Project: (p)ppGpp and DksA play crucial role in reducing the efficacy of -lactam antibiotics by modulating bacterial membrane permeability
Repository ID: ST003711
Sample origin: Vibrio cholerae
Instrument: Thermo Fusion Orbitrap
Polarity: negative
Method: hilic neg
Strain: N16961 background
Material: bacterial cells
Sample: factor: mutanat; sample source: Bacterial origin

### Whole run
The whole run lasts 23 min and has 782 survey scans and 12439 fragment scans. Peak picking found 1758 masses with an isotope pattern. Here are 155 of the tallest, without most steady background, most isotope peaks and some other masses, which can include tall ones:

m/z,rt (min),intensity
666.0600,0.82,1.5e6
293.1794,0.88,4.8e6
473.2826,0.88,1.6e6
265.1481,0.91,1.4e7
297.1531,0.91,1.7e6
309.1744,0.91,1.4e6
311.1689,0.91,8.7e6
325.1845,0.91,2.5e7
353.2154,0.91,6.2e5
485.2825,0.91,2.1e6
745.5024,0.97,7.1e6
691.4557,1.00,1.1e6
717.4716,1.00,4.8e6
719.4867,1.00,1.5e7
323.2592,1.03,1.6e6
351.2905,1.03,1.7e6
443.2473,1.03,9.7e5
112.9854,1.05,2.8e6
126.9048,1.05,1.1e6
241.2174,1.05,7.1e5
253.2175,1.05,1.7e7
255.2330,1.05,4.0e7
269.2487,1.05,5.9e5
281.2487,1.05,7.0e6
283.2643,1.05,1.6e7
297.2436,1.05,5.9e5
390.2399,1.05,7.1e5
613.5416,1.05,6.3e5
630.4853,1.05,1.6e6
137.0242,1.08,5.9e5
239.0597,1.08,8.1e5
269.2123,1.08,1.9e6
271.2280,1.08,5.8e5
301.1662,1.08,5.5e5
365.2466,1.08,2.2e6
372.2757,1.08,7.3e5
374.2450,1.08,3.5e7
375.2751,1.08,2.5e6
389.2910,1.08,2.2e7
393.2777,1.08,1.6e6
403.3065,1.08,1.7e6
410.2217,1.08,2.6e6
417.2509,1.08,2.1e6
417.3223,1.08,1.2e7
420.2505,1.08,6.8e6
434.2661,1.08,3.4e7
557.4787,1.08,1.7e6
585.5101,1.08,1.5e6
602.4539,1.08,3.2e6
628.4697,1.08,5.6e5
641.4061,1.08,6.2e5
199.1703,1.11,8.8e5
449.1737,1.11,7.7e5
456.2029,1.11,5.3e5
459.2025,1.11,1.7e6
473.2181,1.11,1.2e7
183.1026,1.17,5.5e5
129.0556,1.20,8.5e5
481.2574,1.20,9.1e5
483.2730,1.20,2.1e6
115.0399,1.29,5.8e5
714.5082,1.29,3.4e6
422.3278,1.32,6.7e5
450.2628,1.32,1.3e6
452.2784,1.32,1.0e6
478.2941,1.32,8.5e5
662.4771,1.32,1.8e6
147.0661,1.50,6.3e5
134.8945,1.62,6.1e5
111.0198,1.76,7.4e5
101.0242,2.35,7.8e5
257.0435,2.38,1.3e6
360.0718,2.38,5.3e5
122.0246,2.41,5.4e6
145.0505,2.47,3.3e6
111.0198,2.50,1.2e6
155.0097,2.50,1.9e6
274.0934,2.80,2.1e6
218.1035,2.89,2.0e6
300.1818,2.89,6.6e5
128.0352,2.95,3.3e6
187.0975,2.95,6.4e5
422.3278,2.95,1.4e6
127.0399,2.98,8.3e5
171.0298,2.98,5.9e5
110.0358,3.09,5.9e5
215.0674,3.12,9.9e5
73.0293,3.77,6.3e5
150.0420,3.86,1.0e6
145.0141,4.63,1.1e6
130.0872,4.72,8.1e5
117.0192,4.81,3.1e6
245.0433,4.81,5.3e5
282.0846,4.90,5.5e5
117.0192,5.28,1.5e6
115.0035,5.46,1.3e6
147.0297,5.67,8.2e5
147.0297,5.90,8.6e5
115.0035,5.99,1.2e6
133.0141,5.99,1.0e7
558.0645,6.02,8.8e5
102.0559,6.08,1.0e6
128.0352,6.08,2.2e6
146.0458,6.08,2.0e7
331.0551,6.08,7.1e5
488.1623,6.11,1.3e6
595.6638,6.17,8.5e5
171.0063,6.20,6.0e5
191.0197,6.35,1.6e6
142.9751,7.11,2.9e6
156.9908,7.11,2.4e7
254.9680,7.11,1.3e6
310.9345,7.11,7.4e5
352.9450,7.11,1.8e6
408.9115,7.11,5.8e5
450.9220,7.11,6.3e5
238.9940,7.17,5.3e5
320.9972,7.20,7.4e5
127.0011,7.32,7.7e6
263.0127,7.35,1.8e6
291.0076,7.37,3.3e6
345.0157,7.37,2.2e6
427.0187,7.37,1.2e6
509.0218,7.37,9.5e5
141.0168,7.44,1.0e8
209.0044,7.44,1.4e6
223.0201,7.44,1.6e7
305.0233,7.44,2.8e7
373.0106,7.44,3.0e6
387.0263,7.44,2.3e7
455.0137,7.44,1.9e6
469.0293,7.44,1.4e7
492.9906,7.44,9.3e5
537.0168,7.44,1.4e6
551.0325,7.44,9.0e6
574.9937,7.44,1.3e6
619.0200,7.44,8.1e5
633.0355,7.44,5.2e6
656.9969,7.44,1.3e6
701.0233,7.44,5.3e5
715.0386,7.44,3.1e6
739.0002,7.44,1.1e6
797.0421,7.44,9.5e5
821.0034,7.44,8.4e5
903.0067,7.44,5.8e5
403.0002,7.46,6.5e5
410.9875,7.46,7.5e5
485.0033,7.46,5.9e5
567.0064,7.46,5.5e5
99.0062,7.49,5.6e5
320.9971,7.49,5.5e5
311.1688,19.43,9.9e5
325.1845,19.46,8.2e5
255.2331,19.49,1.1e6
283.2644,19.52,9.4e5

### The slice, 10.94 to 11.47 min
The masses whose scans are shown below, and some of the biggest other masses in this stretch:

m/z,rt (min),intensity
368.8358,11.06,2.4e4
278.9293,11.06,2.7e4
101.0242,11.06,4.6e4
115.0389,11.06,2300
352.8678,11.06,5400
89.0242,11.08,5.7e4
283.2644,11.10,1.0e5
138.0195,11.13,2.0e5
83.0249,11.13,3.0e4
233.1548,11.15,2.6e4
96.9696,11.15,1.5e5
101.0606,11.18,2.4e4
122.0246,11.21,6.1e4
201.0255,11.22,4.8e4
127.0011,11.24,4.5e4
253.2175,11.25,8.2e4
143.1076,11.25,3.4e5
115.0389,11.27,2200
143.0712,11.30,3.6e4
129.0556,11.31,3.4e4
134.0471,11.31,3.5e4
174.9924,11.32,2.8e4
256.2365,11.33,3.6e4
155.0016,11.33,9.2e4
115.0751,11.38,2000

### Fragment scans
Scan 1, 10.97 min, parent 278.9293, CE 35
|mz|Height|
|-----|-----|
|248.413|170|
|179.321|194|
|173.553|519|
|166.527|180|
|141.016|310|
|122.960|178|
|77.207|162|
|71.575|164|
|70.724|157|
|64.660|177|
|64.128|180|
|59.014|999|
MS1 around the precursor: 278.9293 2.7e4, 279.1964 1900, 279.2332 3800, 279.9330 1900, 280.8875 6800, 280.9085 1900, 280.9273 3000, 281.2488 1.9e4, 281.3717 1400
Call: Likely salt cluster ion: C4H6O8ClNaK-. Confidence 0.95.

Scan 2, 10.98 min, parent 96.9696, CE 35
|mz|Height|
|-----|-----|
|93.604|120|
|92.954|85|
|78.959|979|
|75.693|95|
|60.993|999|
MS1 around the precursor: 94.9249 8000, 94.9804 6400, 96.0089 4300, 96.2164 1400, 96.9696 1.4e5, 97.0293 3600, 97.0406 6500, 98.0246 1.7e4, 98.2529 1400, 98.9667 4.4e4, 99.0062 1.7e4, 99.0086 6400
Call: CH2ClO3-; most likely CH3ClO3 as [M-H]-. No structure assigned. A better scan would help confirm this. Confidence 0.75.
Assigned peaks:
  m/z 60.993 CHO3-
  m/z 78.959 CClO2-
Chance of each structure:
  chloromethanetriol, OC(O)(O)Cl as [M-H]- 0.22
  Carbonic acid, O=C(O)O as [M+Cl]- 0.06
  not listed 0.72

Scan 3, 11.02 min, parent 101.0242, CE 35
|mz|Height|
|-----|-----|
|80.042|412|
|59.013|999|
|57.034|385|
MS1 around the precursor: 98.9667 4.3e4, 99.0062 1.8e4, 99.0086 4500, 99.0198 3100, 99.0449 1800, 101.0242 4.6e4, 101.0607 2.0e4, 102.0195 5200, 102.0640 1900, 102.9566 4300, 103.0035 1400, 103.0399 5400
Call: Tentative composition C4H5O3-. Confidence 0.90.
Assigned peaks:
  m/z 57.034 C3H5O-
  m/z 59.013 C2H3O2-

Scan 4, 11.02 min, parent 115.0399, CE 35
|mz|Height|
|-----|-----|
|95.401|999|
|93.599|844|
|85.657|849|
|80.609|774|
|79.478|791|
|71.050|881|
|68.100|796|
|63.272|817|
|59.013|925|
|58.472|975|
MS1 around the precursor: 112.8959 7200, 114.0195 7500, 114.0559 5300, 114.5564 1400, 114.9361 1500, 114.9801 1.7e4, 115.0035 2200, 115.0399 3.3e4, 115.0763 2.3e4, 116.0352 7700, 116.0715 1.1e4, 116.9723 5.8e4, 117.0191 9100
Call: Tentative composition C5H7O3-. Some main peaks are unassigned, so the spectrum may be mixed. The spectrum may be mixed.

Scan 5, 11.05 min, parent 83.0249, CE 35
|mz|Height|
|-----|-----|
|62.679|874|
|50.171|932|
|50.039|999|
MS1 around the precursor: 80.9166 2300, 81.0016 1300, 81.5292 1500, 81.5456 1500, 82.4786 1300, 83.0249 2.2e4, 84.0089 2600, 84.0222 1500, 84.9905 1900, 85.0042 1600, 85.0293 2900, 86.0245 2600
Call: Tentative composition C3H3N2O-. A better scan would help confirm this. Some main peaks are unassigned, so the spectrum may be mixed.

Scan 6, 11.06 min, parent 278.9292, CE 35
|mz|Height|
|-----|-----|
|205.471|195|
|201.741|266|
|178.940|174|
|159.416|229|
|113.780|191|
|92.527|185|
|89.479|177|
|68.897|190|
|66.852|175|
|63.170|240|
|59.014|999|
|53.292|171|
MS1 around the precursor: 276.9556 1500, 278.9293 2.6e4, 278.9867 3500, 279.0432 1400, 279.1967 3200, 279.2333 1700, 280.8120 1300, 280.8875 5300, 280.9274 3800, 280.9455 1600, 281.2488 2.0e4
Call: Likely salt cluster ion: C4H6O8ClNaK-. A better scan would help confirm this. Confidence 0.93.

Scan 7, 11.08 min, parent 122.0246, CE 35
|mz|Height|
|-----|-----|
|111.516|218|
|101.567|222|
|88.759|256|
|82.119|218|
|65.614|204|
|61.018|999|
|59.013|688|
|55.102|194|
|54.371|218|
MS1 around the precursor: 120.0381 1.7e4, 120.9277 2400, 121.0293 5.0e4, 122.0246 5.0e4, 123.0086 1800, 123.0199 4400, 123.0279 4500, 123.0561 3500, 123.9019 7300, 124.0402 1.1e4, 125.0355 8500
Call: The ion is C6H4NO2-. A better scan would help confirm this.

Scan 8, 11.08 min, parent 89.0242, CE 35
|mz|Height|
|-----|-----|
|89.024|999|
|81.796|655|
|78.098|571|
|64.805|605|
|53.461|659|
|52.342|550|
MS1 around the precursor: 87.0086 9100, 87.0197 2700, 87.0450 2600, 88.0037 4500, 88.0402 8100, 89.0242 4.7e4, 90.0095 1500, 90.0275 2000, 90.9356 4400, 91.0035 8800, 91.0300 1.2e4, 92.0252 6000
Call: Tentative composition C3H5O3-. A better scan would help confirm this. Some main peaks are unassigned, so the spectrum may be mixed.

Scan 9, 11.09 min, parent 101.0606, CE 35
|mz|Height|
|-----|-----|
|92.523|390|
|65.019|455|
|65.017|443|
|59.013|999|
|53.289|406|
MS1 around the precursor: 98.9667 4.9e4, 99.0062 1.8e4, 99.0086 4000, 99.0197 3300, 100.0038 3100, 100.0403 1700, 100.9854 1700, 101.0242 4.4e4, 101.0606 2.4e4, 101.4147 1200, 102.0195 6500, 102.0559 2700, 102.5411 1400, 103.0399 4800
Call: The ion is C5H9O2-. A better scan would help confirm this. Some main peaks are unassigned, so the spectrum may be mixed. The spectrum may be mixed.

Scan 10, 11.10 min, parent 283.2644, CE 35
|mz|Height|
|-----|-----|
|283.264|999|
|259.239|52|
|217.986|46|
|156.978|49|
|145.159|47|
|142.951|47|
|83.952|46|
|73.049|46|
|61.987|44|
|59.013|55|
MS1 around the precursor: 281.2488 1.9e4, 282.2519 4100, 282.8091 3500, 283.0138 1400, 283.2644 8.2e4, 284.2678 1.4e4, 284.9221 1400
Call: The ion is C18H35O2-.

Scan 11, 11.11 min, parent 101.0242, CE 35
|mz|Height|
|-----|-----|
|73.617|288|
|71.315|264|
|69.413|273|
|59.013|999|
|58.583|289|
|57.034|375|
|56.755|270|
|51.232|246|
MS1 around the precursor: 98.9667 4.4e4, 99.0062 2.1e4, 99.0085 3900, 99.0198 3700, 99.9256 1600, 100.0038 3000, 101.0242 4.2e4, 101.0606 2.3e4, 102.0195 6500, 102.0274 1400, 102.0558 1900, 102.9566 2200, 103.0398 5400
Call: Tentative composition C4H5O3-. Some main peaks are unassigned, so the spectrum may be mixed.

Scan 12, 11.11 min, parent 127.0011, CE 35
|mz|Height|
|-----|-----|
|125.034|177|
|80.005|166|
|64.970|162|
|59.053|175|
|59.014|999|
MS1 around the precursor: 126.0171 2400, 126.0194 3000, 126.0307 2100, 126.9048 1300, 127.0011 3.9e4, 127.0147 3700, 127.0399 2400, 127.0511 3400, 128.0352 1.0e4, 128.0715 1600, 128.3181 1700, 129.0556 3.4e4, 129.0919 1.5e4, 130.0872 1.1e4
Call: C3H4NaO4-; most likely C3H6O4 as [M+Na-2H]-. No structure assigned. This ion alone may not settle the call. Confidence 0.81.
Assigned peaks:
  m/z 59.014 C2H3O2-

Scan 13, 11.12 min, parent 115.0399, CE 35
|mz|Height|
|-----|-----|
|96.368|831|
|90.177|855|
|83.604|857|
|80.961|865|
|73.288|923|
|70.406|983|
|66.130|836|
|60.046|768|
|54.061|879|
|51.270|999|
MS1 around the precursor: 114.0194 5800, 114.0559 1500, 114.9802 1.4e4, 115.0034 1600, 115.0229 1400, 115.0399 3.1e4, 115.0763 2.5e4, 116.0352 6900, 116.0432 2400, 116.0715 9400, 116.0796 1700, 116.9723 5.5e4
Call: Tentative composition C5H7O3-. A better scan would help confirm this. Some main peaks are unassigned, so the spectrum may be mixed. The spectrum may be mixed.

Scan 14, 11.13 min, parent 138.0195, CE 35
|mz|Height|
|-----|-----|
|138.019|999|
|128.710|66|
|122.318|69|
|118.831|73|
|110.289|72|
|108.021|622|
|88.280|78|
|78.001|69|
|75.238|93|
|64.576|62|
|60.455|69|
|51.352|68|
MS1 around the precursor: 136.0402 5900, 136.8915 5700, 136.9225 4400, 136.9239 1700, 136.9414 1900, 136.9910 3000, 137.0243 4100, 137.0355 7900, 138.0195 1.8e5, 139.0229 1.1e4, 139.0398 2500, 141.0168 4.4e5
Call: The ion is C6H4NO3-. A better scan would help confirm this.

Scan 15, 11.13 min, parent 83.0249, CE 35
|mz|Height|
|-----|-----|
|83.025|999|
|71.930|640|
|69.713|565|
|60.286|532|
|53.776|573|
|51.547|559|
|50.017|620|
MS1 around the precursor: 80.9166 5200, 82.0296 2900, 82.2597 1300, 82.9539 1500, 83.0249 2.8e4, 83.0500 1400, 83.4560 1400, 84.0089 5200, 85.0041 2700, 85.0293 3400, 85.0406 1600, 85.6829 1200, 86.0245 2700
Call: Tentative composition C3H3N2O-. A better scan would help confirm this. Some main peaks are unassigned, so the spectrum may be mixed.

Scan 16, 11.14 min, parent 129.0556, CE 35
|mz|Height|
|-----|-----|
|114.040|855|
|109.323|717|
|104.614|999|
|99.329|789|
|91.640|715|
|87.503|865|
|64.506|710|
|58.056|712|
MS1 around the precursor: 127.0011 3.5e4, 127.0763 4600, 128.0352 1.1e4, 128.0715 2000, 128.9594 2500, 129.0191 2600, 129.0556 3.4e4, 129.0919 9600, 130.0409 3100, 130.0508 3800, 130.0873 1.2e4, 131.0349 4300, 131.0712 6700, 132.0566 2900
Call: Tentative composition C6H9O3-. A better scan would help confirm this. Some main peaks are unassigned, so the spectrum may be mixed.

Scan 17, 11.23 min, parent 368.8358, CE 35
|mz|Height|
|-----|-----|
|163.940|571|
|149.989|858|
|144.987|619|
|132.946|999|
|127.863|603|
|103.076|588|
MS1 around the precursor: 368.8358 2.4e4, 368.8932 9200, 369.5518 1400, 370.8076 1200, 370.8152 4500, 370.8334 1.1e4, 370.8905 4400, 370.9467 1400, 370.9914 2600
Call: Likely inorganic or metal-containing ion. Confidence 0.65.

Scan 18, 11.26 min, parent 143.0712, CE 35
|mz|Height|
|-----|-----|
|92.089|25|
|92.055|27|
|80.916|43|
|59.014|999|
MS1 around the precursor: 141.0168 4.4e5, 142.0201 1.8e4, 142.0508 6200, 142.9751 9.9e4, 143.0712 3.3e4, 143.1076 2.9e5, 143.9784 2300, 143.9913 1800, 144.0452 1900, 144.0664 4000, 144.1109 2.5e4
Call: The ion is C7H11O3-. Confidence 0.92.
Assigned peaks:
  m/z 59.014 C2H3O2-

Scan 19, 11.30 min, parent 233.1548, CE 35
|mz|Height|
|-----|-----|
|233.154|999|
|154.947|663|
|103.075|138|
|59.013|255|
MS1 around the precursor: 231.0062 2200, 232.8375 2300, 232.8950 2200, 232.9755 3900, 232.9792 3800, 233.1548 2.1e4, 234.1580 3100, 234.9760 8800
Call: The ion is C15H21O2-.

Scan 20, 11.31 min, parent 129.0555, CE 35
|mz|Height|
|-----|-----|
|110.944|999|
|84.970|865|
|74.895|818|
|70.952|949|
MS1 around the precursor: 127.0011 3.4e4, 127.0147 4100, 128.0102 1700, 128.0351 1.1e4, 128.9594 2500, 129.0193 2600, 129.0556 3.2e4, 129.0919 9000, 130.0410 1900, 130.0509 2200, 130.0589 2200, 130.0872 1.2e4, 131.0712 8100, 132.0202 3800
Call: The ion is C6H9O3-. A better scan would help confirm this. Some main peaks are unassigned, so the spectrum may be mixed.

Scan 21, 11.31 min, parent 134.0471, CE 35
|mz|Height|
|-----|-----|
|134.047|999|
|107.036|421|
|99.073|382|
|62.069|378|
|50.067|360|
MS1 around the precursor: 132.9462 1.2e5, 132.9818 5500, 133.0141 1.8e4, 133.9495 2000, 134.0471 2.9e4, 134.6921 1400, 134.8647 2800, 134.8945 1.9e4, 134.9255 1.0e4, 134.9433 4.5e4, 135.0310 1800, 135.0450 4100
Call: Tentative composition C5H4N5-.

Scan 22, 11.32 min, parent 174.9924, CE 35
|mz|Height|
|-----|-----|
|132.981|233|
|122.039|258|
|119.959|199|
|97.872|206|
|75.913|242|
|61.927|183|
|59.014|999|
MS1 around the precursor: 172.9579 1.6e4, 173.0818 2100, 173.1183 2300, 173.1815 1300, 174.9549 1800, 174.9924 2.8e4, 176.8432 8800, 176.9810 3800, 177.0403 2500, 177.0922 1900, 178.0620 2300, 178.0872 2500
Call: Likely inorganic or metal-containing ion. Confidence 0.65.

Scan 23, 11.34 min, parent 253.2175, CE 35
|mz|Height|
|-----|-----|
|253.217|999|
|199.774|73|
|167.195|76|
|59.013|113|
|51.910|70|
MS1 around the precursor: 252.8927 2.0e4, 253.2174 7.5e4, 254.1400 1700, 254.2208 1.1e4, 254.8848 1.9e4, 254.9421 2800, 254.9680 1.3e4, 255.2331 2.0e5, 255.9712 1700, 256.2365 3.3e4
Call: Tentative composition C16H29O2-.

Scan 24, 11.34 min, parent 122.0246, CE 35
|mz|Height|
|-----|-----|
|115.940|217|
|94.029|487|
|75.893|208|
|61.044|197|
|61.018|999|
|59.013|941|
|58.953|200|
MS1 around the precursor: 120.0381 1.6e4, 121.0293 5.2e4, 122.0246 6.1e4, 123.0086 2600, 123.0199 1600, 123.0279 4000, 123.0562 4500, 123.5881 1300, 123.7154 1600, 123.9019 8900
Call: C6H4NO2-; most likely C6H5NO2 as [M-H]-. No structure assigned.

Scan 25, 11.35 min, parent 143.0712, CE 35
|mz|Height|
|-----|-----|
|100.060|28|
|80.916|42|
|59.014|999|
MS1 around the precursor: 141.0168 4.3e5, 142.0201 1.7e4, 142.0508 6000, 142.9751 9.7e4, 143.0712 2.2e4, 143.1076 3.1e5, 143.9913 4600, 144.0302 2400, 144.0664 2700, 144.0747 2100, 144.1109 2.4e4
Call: C7H11O3-; most likely C7H12O3 as [M-H]-. No structure assigned. Confidence 0.70. The spectrum may be mixed.
Assigned peaks:
  m/z 59.014 C2H3O2-

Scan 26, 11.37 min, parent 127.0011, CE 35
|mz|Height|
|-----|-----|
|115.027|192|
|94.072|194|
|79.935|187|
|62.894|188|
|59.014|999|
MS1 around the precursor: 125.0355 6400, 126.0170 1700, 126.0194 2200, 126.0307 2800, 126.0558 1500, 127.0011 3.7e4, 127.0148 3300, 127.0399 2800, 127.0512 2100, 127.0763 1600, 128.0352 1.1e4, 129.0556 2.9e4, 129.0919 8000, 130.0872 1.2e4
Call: [M+Na-2H]- of C3H6O4, probably Glyceric acid, O=C(O)C(O)CO. This ion alone may not settle the call. Confidence 0.70.
Assigned peaks:
  m/z 59.014 C2H3O2- acetate or sugar cross-ring ion

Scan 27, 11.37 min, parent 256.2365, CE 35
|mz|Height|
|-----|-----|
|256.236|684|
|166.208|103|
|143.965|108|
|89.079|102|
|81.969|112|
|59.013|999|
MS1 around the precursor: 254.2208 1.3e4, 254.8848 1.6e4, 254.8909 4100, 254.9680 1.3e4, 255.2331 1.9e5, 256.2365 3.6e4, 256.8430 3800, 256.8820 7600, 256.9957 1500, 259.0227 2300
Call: The ion is C16H31O2-. What was isolated is the M+1 isotope of that ion. Confidence 0.98.

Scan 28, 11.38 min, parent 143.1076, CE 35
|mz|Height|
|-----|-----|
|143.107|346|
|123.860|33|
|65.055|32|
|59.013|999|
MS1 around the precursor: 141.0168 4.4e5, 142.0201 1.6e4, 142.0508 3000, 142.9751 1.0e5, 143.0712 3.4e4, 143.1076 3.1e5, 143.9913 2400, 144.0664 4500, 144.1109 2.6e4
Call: C8H15O2-; most likely C8H16O2 as [M-H]-. No structure assigned. Confidence 0.75.
Assigned peaks:
  m/z 59.013 C2H3O2-
  m/z 143.107 C8H15O2- precursor
Chance of each structure for C8H16O2 [M-H]-:
  Hexyl acetate, CCCCCCOC(C)=O 0.25
  not listed 0.75

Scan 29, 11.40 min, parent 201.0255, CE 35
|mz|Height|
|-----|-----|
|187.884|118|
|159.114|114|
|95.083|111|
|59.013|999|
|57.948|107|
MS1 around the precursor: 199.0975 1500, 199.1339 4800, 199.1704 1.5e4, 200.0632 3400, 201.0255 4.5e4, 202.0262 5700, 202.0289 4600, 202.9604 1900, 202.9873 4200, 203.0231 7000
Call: No confident formula. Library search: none.

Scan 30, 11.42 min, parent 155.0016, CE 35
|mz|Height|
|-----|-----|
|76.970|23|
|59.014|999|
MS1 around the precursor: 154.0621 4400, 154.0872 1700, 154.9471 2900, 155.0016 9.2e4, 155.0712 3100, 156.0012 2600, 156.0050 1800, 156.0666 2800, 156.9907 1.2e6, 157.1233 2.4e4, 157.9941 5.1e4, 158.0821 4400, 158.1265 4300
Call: Tentative composition C3H7O5S-. The call may need more than this one scan. Confidence 0.81.
Assigned peaks:
  m/z 59.014 C2H3O2-
Chance of each structure for C3H8O5S [M-H]-:
  LLQ, O=S(=O)(O)CC(O)CO 0.45
  2,2-dihydroxypropane-1-sulfonic acid, CC(O)(O)CS(=O)(=O)O 0.03
  not listed 0.52

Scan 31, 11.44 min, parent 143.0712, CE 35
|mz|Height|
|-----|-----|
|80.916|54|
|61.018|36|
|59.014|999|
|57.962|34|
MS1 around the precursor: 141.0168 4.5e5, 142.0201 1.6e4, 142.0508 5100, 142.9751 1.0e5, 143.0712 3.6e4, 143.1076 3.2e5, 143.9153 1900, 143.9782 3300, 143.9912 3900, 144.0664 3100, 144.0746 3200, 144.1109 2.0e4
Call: C7H11O3-; most likely C7H12O3 as [M-H]-. No structure assigned. Confidence 0.77. The spectrum may be mixed.
Assigned peaks:
  m/z 59.014 C2H3O2-

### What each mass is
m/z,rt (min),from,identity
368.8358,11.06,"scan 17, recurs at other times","probably an inorganic or metal-containing ion (perhaps background, or a peak's tail)"
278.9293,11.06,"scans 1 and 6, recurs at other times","probably a salt cluster ion (perhaps background, or a peak's tail)"
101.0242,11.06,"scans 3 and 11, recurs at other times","tentatively C4H5O3- (perhaps background, or a peak's tail)"
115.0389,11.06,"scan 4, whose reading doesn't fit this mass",unassigned
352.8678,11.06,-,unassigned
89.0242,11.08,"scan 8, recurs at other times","tentatively C3H5O3- (the spectrum may be mixed) (perhaps background, or a peak's tail)"
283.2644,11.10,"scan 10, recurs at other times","probably C18H35O2- (perhaps background, or a peak's tail)"
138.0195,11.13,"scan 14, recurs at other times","probably C6H4NO3- (perhaps background, or a peak's tail)"
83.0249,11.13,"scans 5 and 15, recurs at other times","tentatively C3H3N2O- (the spectrum may be mixed) (perhaps background, or a peak's tail)"
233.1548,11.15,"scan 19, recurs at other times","probably C15H21O2- (perhaps background, or a peak's tail)"
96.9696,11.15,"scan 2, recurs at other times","probably CH3ClO3 [M-H]- (perhaps background, or a peak's tail)"
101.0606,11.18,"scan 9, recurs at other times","probably C5H9O2- (the spectrum may be mixed) (perhaps background, or a peak's tail)"
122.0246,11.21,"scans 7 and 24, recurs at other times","probably C6H5NO2 [M-H]- (perhaps background, or a peak's tail)"
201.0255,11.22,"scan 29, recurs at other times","unassigned (perhaps background, or a peak's tail)"
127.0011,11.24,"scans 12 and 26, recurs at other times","likely Glyceric acid, C3H6O4 [M+Na-2H]- (perhaps background, or a peak's tail)"
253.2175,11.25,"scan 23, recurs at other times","tentatively C16H29O2- (perhaps background, or a peak's tail)"
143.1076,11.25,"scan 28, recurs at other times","probably C8H16O2 [M-H]- (perhaps background, or a peak's tail)"
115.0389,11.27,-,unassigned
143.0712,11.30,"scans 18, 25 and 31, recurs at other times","probably C7H12O3 [M-H]- (the spectrum may be mixed) (perhaps background, or a peak's tail)"
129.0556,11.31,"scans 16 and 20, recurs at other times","tentatively C6H9O3- (the spectrum may be mixed) (perhaps background, or a peak's tail)"
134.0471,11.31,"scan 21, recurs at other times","tentatively C5H4N5- (perhaps background, or a peak's tail)"
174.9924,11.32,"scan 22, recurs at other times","probably an inorganic or metal-containing ion (perhaps background, or a peak's tail)"
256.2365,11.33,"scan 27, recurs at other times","perhaps an isotope peak of C16H31O2- (perhaps background, or a peak's tail)"
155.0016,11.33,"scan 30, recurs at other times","tentatively C3H7O5S- (perhaps background, or a peak's tail)"
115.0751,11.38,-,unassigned